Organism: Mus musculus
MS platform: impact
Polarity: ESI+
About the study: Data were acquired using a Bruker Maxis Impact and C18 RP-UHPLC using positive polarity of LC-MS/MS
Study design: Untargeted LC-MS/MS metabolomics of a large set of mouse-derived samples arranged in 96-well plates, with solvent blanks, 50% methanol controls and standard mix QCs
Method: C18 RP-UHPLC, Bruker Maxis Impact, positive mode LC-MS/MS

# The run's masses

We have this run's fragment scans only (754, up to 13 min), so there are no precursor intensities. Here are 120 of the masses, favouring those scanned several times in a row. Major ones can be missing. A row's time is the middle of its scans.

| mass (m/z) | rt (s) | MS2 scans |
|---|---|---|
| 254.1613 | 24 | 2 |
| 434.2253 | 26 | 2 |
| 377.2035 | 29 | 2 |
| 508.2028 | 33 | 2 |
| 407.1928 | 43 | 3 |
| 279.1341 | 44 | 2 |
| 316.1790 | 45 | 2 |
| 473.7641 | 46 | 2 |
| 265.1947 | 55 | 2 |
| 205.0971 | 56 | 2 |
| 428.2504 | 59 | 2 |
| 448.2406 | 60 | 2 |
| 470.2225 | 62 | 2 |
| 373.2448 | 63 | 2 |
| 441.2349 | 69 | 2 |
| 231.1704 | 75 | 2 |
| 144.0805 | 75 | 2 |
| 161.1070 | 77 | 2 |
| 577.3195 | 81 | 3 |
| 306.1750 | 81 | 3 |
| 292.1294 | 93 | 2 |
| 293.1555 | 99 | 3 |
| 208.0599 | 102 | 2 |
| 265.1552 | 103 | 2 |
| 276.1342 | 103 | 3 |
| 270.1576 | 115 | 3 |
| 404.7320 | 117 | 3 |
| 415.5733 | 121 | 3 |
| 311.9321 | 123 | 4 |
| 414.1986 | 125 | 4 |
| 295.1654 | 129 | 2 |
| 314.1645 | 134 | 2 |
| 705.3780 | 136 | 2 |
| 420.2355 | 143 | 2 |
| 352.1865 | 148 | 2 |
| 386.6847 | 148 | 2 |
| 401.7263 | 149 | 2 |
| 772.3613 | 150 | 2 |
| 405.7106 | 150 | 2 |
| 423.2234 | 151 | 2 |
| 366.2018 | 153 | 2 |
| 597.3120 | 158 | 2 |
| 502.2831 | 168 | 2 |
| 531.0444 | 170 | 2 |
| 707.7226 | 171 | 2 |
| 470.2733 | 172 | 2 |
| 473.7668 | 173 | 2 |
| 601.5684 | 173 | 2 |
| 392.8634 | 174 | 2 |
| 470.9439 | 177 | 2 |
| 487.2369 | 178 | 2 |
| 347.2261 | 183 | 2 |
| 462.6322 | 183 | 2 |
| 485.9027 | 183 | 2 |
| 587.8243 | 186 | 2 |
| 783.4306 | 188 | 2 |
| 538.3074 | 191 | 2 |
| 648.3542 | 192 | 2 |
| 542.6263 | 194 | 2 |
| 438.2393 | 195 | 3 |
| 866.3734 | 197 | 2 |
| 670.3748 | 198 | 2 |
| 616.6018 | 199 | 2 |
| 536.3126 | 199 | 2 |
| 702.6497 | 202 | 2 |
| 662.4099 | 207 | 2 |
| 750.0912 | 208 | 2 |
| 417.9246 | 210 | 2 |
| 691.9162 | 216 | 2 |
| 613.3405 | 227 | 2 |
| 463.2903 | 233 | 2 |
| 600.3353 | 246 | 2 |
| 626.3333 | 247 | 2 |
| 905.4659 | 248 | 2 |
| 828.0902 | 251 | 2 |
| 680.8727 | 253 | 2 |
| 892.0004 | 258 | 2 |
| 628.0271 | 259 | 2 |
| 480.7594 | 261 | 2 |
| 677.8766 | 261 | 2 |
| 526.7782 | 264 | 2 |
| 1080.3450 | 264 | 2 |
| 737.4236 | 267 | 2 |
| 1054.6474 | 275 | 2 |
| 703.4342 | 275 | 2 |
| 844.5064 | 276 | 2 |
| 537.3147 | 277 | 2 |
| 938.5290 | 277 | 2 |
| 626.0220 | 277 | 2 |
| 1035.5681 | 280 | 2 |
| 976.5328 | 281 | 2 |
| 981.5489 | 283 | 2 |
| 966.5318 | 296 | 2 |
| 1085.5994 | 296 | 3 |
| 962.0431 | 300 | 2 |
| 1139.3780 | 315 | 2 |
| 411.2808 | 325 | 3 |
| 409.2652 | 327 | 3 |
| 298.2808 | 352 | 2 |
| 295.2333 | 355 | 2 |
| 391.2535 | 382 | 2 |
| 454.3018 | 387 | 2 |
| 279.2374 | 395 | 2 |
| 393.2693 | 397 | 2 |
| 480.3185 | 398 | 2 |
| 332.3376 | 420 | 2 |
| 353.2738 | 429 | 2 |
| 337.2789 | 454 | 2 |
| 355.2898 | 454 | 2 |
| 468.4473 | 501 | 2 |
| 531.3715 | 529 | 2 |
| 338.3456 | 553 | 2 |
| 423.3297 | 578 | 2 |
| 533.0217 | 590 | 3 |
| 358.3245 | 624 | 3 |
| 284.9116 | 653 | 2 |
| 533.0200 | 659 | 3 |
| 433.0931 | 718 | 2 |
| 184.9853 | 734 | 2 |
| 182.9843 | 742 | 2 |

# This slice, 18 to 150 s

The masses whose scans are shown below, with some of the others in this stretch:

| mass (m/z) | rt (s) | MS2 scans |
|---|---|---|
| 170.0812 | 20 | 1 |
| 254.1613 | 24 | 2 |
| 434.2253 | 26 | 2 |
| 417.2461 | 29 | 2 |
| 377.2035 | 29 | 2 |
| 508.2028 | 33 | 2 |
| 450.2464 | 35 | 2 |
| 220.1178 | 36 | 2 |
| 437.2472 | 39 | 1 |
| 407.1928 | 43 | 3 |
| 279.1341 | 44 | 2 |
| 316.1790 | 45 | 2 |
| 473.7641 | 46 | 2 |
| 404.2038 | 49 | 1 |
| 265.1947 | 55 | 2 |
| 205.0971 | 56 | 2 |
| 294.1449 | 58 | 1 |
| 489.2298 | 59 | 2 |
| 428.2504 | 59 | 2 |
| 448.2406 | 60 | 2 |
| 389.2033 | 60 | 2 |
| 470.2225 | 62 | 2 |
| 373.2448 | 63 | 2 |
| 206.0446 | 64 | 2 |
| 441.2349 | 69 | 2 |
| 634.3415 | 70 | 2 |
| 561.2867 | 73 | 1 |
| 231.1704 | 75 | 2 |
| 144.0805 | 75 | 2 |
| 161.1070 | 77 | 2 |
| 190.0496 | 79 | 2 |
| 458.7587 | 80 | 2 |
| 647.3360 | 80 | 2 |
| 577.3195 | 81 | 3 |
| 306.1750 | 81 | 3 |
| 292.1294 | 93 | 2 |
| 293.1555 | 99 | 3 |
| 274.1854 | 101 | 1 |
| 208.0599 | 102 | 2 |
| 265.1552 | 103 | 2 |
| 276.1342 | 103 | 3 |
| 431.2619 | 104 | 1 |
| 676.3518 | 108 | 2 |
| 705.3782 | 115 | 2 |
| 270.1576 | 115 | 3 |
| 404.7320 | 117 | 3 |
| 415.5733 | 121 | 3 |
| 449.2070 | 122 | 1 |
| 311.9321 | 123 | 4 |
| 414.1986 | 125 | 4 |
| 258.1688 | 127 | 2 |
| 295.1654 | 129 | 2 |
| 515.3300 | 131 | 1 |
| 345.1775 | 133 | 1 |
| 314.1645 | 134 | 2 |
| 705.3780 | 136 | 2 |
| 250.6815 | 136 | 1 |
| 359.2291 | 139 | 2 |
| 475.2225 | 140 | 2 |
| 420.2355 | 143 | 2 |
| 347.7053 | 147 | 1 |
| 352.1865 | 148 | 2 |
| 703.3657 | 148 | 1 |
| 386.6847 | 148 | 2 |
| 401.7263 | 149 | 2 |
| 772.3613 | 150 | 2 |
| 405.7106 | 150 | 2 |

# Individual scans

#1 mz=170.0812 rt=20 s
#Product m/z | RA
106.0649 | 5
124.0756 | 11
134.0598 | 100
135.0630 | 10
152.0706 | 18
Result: C8H11NO3, seen as [M+H]+. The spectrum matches pyridoxine, Cc1ncc(CO)c(CO)c1O (MSI level 2). Belongs to Organoheterocyclic compounds / Pyridines and derivatives.

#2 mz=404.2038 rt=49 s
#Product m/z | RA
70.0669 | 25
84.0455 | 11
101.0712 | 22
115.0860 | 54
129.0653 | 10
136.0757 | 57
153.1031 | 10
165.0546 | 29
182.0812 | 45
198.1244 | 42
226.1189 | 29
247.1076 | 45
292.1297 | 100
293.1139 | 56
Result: Small ions: 136.0757 C8H10NO+, 129.0653 C5H9N2O2+, 115.0860 C5H11N2O+, 101.0712 C4H9N2O+. Commonly read as 136.0757 (tyrosine immonium), though other structures fit.

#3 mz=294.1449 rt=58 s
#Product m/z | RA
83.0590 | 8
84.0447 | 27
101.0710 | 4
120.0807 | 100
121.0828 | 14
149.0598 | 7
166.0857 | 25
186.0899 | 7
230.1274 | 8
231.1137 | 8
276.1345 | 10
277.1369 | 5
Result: The ion is C14H20N3O4+. Likely class: Carboxylic acids and derivatives.

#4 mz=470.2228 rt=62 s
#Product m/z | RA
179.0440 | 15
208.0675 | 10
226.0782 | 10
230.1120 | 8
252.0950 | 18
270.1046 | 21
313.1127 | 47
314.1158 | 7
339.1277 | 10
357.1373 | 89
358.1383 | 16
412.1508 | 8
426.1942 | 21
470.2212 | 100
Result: Ion C18H33N5NaO8+, likely [M+Na]+ of C18H33N5O8; structure open. This ion alone may not settle the call.

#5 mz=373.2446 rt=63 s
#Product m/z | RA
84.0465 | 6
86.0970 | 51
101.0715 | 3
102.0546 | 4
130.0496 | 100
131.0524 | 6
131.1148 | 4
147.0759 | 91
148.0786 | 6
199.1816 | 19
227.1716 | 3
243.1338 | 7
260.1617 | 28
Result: Assigned ions: 243.1338 C11H19N2O4+, 147.0759 C5H11N2O3+, 130.0496 C5H8NO3+, 86.0970 C5H12N+. Ion C17H33N4O5+, likely [M+H]+ of C17H32N4O5; structure open.

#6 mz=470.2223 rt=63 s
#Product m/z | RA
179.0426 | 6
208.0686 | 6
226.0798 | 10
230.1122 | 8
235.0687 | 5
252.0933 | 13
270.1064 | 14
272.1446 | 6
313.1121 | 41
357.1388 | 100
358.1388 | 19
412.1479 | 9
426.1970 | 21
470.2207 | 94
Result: Ion C18H33N5NaO8+, likely [M+Na]+ of C18H33N5O8; structure open. This ion alone may not settle the call.

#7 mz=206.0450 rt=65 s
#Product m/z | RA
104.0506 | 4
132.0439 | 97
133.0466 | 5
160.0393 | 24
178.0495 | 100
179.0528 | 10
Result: Fragment formulas: 178.0495 C9H8NO3+, 132.0439 C8H6NO+. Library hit: xanthurenic acid; C10H7NO4; [M+H]+; O=C(O)c1cc(O)c2cccc(O)c2n1. Class: Quinolines and derivatives.

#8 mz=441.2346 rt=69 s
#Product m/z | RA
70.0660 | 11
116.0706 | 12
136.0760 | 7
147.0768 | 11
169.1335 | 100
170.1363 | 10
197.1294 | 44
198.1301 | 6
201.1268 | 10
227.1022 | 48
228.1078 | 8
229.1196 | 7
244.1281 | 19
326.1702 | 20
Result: Peaks explained: 326.1702 C15H24N3O5+, 227.1022 C10H15N2O4+, 169.1335 C9H17N2O+. Ion C20H33N4O7+, likely [M+H]+ of C20H32N4O7; structure open.
Structure candidates for C20H32N4O7 [M+H]+, most likely first:
  CC(C)C(NC(=O)C1CCCN1)C(=O)NC(CCC(=O)O)C(=O)N1CCCC1C(=O)O (in silico) 14%
  not listed 86%

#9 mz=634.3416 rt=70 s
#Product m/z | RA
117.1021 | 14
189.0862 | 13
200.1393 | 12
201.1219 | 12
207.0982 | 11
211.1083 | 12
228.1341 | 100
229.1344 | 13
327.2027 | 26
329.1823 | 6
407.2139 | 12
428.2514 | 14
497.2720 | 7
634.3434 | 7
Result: Ion C26H48N7O11+, likely [M+H]+ of C26H47N7O11; structure open. Likely class: Carboxylic acids and derivatives.
Structure candidates for C26H47N7O11 [M+H]+, most likely first:
  CC(C)C(N)C(=O)NC(CCC(N)=O)C(=O)NC(C(=O)NC(C(=O)NC(CO)C(=O)NC(C(=O)O)C(C)O)C(C)O)C(C)C (in silico) 17%
  not listed 83%

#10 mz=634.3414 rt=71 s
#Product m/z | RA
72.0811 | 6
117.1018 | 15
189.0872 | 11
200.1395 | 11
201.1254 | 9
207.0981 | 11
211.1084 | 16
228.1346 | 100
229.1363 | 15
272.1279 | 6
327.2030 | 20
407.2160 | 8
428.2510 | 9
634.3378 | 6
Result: Assigned ions: 327.2030 C15H27N4O4+, 228.1346 C10H18N3O3+, 211.1084 C10H15N2O3+. Ion C26H48N7O11+, likely [M+H]+ of C26H47N7O11; structure open. Likely class: Carboxylic acids and derivatives.
Structure candidates for C26H47N7O11 [M+H]+, most likely first:
  CC(C)C(N)C(=O)NC(CCC(N)=O)C(=O)NC(C(=O)NC(C(=O)NC(CO)C(=O)NC(C(=O)O)C(C)O)C(C)O)C(C)C (in silico) 17%
  not listed 83%

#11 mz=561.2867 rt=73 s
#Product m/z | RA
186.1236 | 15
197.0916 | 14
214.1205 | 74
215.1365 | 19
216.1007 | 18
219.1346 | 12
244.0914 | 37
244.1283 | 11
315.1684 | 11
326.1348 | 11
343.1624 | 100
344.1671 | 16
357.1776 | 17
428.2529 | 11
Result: Ion C23H41N6O10+, likely [M+H]+ of C23H40N6O10; structure open. Likely class: Carboxylic acids and derivatives.
Structure candidates for C23H40N6O10 [M+H]+, most likely first:
  CCC(C)C(NC(=O)C(CCC(=O)O)NC(=O)C(CC(N)=O)NC(=O)C(N)C(C)C)C(=O)NC(CO)C(=O)O (in silico) 15%
  not listed 85%

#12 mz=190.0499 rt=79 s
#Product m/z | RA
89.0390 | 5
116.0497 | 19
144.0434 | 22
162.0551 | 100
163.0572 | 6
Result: Kynurenic acid, C10H7NO3, [M+H]+, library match (level 2). SMILES O=C(O)c1cc(=O)c2ccccc2[nH]1 Alternative with the same formula: 1-oxo-1,2-dihydroisoquinoline-3-carboxylic acid (O=C(O)c1cc2ccccc2c(=O)[nH]1). Compound class: Organoheterocyclic compounds / Quinolines and derivatives.

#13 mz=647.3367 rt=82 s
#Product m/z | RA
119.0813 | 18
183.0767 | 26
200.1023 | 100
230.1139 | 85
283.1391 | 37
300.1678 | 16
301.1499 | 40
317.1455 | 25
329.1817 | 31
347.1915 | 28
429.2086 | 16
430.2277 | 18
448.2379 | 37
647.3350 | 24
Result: Assigned ions: 347.1915 C14H27N4O6+, 200.1023 C8H14N3O3+, 183.0767 C8H11N2O3+, 119.0813 C4H11N2O2+. Ion C26H47N8O11+, likely [M+H]+ of C26H46N8O11; structure open. Likely class: Carboxylic acids and derivatives.
Structure candidates for C26H46N8O11 [M+H]+, most likely first:
  CC(C)CC(NC(=O)C(CO)NC(=O)C(CCC(N)=O)NC(=O)C(NC(=O)C(CCC(N)=O)NC(=O)C(C)N)C(C)O)C(=O)O (in silico) 19%
  not listed 81%

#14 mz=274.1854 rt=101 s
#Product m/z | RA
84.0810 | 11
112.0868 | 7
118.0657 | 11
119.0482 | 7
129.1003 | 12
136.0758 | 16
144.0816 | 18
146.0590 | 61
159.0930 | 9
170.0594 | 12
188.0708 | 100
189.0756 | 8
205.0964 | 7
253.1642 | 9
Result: Small ions: 112.0868 C5H10N3+, 84.0810 C5H10N+.

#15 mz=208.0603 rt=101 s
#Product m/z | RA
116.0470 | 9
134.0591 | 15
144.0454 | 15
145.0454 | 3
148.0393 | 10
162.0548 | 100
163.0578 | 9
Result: Ion C10H10NO4+, likely [M+H]+ of C10H9NO4; structure open. Likely class: Indoles and derivatives.
Structure candidates for C10H9NO4 [M+H]+, most likely first:
  2-(7-hydroxy-2-oxo-1,3-dihydroindol-3-yl)acetic acid, O=C(O)CC1C(=O)Nc2c(O)cccc21 14%
  2-(6-hydroxy-2-oxo-1,3-dihydroindol-3-yl)acetic acid, O=C(O)CC1C(=O)Nc2cc(O)ccc21 5%
  2-(5-hydroxy-2-oxo-1,3-dihydroindol-3-yl)acetic acid, O=C(O)CC1C(=O)Nc2ccc(O)cc21 (in silico) 3%
  not listed 78%

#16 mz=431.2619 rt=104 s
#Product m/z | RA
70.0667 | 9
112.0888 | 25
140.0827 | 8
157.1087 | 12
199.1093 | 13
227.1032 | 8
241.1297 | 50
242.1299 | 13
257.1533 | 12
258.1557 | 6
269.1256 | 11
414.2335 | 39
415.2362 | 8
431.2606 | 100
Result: Assigned ions: 414.2335 C18H32N5O6+, 241.1297 C10H17N4O3+, 157.1087 C6H13N4O+. Ion C18H35N6O6+, likely [M+H]+ of C18H34N6O6; structure open. Likely class: Polypeptides.

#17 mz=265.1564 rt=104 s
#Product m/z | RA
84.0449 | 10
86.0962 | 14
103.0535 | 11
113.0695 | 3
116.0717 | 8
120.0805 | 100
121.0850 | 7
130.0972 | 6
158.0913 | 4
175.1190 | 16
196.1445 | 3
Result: Assigned ions: 120.0805 C8H10N+, 103.0535 C8H7+, 86.0962 C5H12N+, 84.0449 C4H6NO+. Ion C14H21N2O3+, likely [M+H]+ of C14H20N2O3; structure open. Likely class: Carboxylic acids and derivatives.

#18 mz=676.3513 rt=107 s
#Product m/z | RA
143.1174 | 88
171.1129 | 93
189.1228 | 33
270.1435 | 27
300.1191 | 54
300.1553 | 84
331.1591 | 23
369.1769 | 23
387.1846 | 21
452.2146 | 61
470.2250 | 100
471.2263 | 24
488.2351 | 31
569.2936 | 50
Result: Assigned product ions: 569.2936 C25H41N6O9+, 488.2351 C20H34N5O9+, 331.1591 C12H27O10+, 189.1228 C8H17N2O3+, 171.1129 C8H15N2O2+, 143.1174 C7H15N2O+. Ion C28H50N7O12+, likely [M+H]+ of C28H49N7O12; structure open. Likely class: Carboxylic acids and derivatives.

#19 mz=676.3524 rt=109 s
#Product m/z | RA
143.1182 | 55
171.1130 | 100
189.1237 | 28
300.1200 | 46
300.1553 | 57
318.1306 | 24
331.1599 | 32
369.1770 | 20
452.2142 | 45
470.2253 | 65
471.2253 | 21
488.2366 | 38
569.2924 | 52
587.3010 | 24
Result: Ion C28H50N7O12+, likely [M+H]+ of C28H49N7O12; structure open. Likely class: Carboxylic acids and derivatives.

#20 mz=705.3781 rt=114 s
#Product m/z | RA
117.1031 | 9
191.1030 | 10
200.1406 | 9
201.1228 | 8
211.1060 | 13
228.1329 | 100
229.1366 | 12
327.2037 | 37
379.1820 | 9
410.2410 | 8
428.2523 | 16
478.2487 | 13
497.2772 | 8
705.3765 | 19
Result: Ion C29H53N8O12+, likely [M+H]+ of C29H52N8O12; structure open. Likely class: Carboxylic acids and derivatives.
Structure candidates for C29H52N8O12 [M+H]+, most likely first:
  CC(NC(=O)C(NC(=O)C(CO)NC(=O)C(NC(=O)C(NC(=O)C(CCC(N)=O)NC(=O)C(N)C(C)C)C(C)C)C(C)O)C(C)O)C(=O)O (in silico) 15%
  not listed 85%

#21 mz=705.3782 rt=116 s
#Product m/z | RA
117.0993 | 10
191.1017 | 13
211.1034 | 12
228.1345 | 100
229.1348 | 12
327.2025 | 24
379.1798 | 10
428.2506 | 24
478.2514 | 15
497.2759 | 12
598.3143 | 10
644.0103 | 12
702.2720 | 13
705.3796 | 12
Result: Fragment formulas: 478.2514 C19H36N5O9+, 228.1345 C10H18N3O3+. Ion C29H53N8O12+, likely [M+H]+ of C29H52N8O12; structure open. Likely class: Carboxylic acids and derivatives.
Structure candidates for C29H52N8O12 [M+H]+, most likely first:
  CC(NC(=O)C(NC(=O)C(CO)NC(=O)C(NC(=O)C(NC(=O)C(CCC(N)=O)NC(=O)C(N)C(C)C)C(C)C)C(C)O)C(C)O)C(=O)O (in silico) 15%
  not listed 85%

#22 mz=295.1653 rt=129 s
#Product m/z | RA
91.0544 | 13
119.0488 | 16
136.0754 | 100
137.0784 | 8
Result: Putatively H-Tyr-Leu-OH (C15H22N2O4, [M+H]+): CC(C)CC(NC(=O)C(N)Cc1ccc(O)cc1)C(=O)O Could also be H-Tyr-Ile-OH (CCC(C)C(NC(=O)C(N)Cc1ccc(O)cc1)C(=O)O). Belongs to Carboxylic acids and derivatives.

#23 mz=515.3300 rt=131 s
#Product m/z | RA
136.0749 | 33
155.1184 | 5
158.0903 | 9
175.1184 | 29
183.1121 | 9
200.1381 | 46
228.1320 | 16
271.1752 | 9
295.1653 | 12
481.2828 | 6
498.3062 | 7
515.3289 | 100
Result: Ion C22H43N8O6+, likely [M+H]+ of C22H42N8O6; structure open. Likely class: Polypeptides.

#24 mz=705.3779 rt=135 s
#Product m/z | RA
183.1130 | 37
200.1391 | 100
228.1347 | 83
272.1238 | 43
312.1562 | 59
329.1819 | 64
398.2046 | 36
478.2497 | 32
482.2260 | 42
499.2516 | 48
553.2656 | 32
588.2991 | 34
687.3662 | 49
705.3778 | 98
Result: Losses from the precursor: H2O to 687.3662. Ion C29H53N8O12+, likely [M+H]+ of C29H52N8O12; structure open.

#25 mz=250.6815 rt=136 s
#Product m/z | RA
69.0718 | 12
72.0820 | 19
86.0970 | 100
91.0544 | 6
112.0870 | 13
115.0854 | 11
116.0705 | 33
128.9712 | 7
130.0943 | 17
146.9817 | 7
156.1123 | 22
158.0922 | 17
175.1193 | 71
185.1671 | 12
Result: No annotation.

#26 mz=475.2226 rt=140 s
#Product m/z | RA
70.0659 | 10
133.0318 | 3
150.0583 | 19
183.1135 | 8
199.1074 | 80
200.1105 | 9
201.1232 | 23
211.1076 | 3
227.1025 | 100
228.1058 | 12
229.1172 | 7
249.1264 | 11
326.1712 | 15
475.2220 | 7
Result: Ion C20H35N4O7S+, likely [M+H]+ of C20H34N4O7S; structure open. Likely class: Polypeptides.
Structure candidates for C20H34N4O7S [M+H]+, most likely first:
  CSCCC(NC(=O)C(NC(=O)C(CCC(=O)O)NC(=O)C1CCCN1)C(C)C)C(=O)O (in silico) 23%
  not listed 77%

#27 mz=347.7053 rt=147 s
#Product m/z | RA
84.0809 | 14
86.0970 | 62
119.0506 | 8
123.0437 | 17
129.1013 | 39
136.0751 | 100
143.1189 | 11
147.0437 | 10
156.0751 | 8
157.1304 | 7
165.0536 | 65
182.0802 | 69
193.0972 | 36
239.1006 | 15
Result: Small ions: 86.0970 C5H12N+, 84.0809 C5H10N+. Commonly read as 86.0970 (leucine or isoleucine immonium), though other structures fit.

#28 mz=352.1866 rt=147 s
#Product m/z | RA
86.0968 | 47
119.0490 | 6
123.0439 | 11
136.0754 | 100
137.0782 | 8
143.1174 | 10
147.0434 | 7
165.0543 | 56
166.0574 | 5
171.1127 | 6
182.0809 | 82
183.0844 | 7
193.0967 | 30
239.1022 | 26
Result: Peaks explained: 182.0809 C9H12NO3+, 165.0543 C9H9O3+, 136.0754 C8H10NO+. Tentatively Leu-Gly-Tyr, CC(C)CC(N)C(=O)NCC(=O)NC(Cc1ccc(O)cc1)C(=O)O or a related isomer (C17H25N3O5, [M+H]+). Likely class: Polypeptides.

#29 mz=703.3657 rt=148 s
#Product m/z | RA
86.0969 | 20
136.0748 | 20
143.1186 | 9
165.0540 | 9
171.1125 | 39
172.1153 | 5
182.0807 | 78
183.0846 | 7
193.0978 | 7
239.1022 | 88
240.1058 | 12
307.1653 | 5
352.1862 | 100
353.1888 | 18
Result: Appears at about the same time as scan 28, and together they fit one molecule, C17H25N3O5, as [M+H]+ there and [2M+H]+ here. The ion is then C34H51N6O10+.

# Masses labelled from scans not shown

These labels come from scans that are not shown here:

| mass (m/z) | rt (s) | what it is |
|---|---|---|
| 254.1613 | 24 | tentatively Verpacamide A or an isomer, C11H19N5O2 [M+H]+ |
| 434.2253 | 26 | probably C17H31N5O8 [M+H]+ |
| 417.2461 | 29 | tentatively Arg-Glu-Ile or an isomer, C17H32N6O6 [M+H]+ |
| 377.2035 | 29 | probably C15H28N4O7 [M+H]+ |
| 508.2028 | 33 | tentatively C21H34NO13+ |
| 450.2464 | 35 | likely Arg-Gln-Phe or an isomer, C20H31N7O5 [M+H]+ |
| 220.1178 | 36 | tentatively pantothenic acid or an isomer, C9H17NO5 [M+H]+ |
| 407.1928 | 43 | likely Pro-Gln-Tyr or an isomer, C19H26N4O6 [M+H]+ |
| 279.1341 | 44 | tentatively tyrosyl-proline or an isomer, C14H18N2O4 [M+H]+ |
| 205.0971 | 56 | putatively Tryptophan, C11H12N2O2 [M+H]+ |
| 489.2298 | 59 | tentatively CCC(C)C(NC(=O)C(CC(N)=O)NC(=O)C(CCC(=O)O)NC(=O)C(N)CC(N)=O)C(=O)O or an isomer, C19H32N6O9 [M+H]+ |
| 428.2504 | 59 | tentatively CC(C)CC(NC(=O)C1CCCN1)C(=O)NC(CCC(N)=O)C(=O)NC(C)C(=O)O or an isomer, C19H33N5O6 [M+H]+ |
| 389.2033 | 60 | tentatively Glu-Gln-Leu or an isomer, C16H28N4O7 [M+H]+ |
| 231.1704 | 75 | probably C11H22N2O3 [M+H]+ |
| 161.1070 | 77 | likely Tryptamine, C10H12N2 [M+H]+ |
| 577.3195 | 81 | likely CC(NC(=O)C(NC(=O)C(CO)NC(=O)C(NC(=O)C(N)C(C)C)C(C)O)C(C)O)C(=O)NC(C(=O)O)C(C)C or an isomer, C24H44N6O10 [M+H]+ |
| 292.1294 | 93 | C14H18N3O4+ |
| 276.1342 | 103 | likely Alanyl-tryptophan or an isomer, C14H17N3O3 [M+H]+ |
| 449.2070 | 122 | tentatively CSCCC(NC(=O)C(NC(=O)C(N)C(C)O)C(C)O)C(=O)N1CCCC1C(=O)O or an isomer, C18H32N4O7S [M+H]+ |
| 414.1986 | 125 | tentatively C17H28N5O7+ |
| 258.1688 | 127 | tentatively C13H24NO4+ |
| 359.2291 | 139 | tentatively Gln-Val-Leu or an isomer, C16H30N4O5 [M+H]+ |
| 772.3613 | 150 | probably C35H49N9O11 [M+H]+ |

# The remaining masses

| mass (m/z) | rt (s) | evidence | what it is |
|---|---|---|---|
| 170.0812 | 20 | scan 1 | putatively pyridoxine, C8H11NO3 [M+H]+ |
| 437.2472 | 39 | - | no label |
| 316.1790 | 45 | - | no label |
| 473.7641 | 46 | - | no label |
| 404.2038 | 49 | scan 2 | no label |
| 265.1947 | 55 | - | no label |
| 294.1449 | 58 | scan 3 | C14H20N3O4+ |
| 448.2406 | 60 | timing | probably [M+H]+ of the molecule that gives 470.2225 (C18H33N5O8) |
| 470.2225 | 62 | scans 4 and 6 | probably C18H33N5O8 [M+Na]+ |
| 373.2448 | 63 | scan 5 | probably C17H32N4O5 [M+H]+ |
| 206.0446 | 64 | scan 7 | putatively xanthurenic acid, C10H7NO4 [M+H]+ |
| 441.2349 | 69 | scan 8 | probably C20H32N4O7 [M+H]+ |
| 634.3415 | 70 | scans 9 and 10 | probably C26H47N7O11 [M+H]+ |
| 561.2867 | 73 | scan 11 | probably C23H40N6O10 [M+H]+ |
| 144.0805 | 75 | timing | probably [M+H-NH3]+ of the molecule that gives 161.1070 (likely Tryptamine) |
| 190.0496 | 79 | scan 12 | putatively Kynurenic acid or an isomer, C10H7NO3 [M+H]+ |
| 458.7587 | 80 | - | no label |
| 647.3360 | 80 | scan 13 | probably C26H46N8O11 [M+H]+ |
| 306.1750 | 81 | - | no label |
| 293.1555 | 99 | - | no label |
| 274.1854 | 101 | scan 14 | no label |
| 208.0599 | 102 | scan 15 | probably C10H9NO4 [M+H]+ |
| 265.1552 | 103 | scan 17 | probably C14H20N2O3 [M+H]+ |
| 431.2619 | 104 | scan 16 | probably C18H34N6O6 [M+H]+ |
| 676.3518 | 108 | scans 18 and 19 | probably C28H49N7O12 [M+H]+ |
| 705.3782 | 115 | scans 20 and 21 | probably C29H52N8O12 [M+H]+ |
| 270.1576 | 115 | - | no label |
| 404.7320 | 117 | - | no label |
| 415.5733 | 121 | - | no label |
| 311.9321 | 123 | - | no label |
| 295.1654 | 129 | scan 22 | putatively H-Tyr-Leu-OH or an isomer, C15H22N2O4 [M+H]+ |
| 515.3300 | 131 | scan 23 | probably C22H42N8O6 [M+H]+ |
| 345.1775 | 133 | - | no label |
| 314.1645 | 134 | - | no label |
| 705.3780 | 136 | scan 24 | probably C29H52N8O12 [M+H]+ |
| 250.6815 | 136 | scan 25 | no label |
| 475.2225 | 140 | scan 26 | probably C20H34N4O7S [M+H]+ |
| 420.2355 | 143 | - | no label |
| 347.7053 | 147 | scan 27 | no label |
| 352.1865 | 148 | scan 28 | tentatively Leu-Gly-Tyr or an isomer, C17H25N3O5 [M+H]+ |
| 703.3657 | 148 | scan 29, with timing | probably [2M+H]+ of the molecule that gives 352.1865 (tentatively Leu-Gly-Tyr or an isomer) |
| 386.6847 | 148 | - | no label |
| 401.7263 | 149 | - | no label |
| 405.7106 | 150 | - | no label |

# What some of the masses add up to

- At 62 s, 2 masses probably come from one molecule, C18H33N5O8: 470.2225 [M+Na]+ and 448.2406 [M+H]+.
- At 77 s, 2 masses probably come from one molecule, likely Tryptamine (C10H12N2): 161.1070 [M+H]+ and 144.0805 [M+H-NH3]+.
- At 148 s, 2 masses probably come from one molecule, tentatively Leu-Gly-Tyr or an isomer (C17H25N3O5): 352.1865 [M+H]+ and 703.3657 [2M+H]+.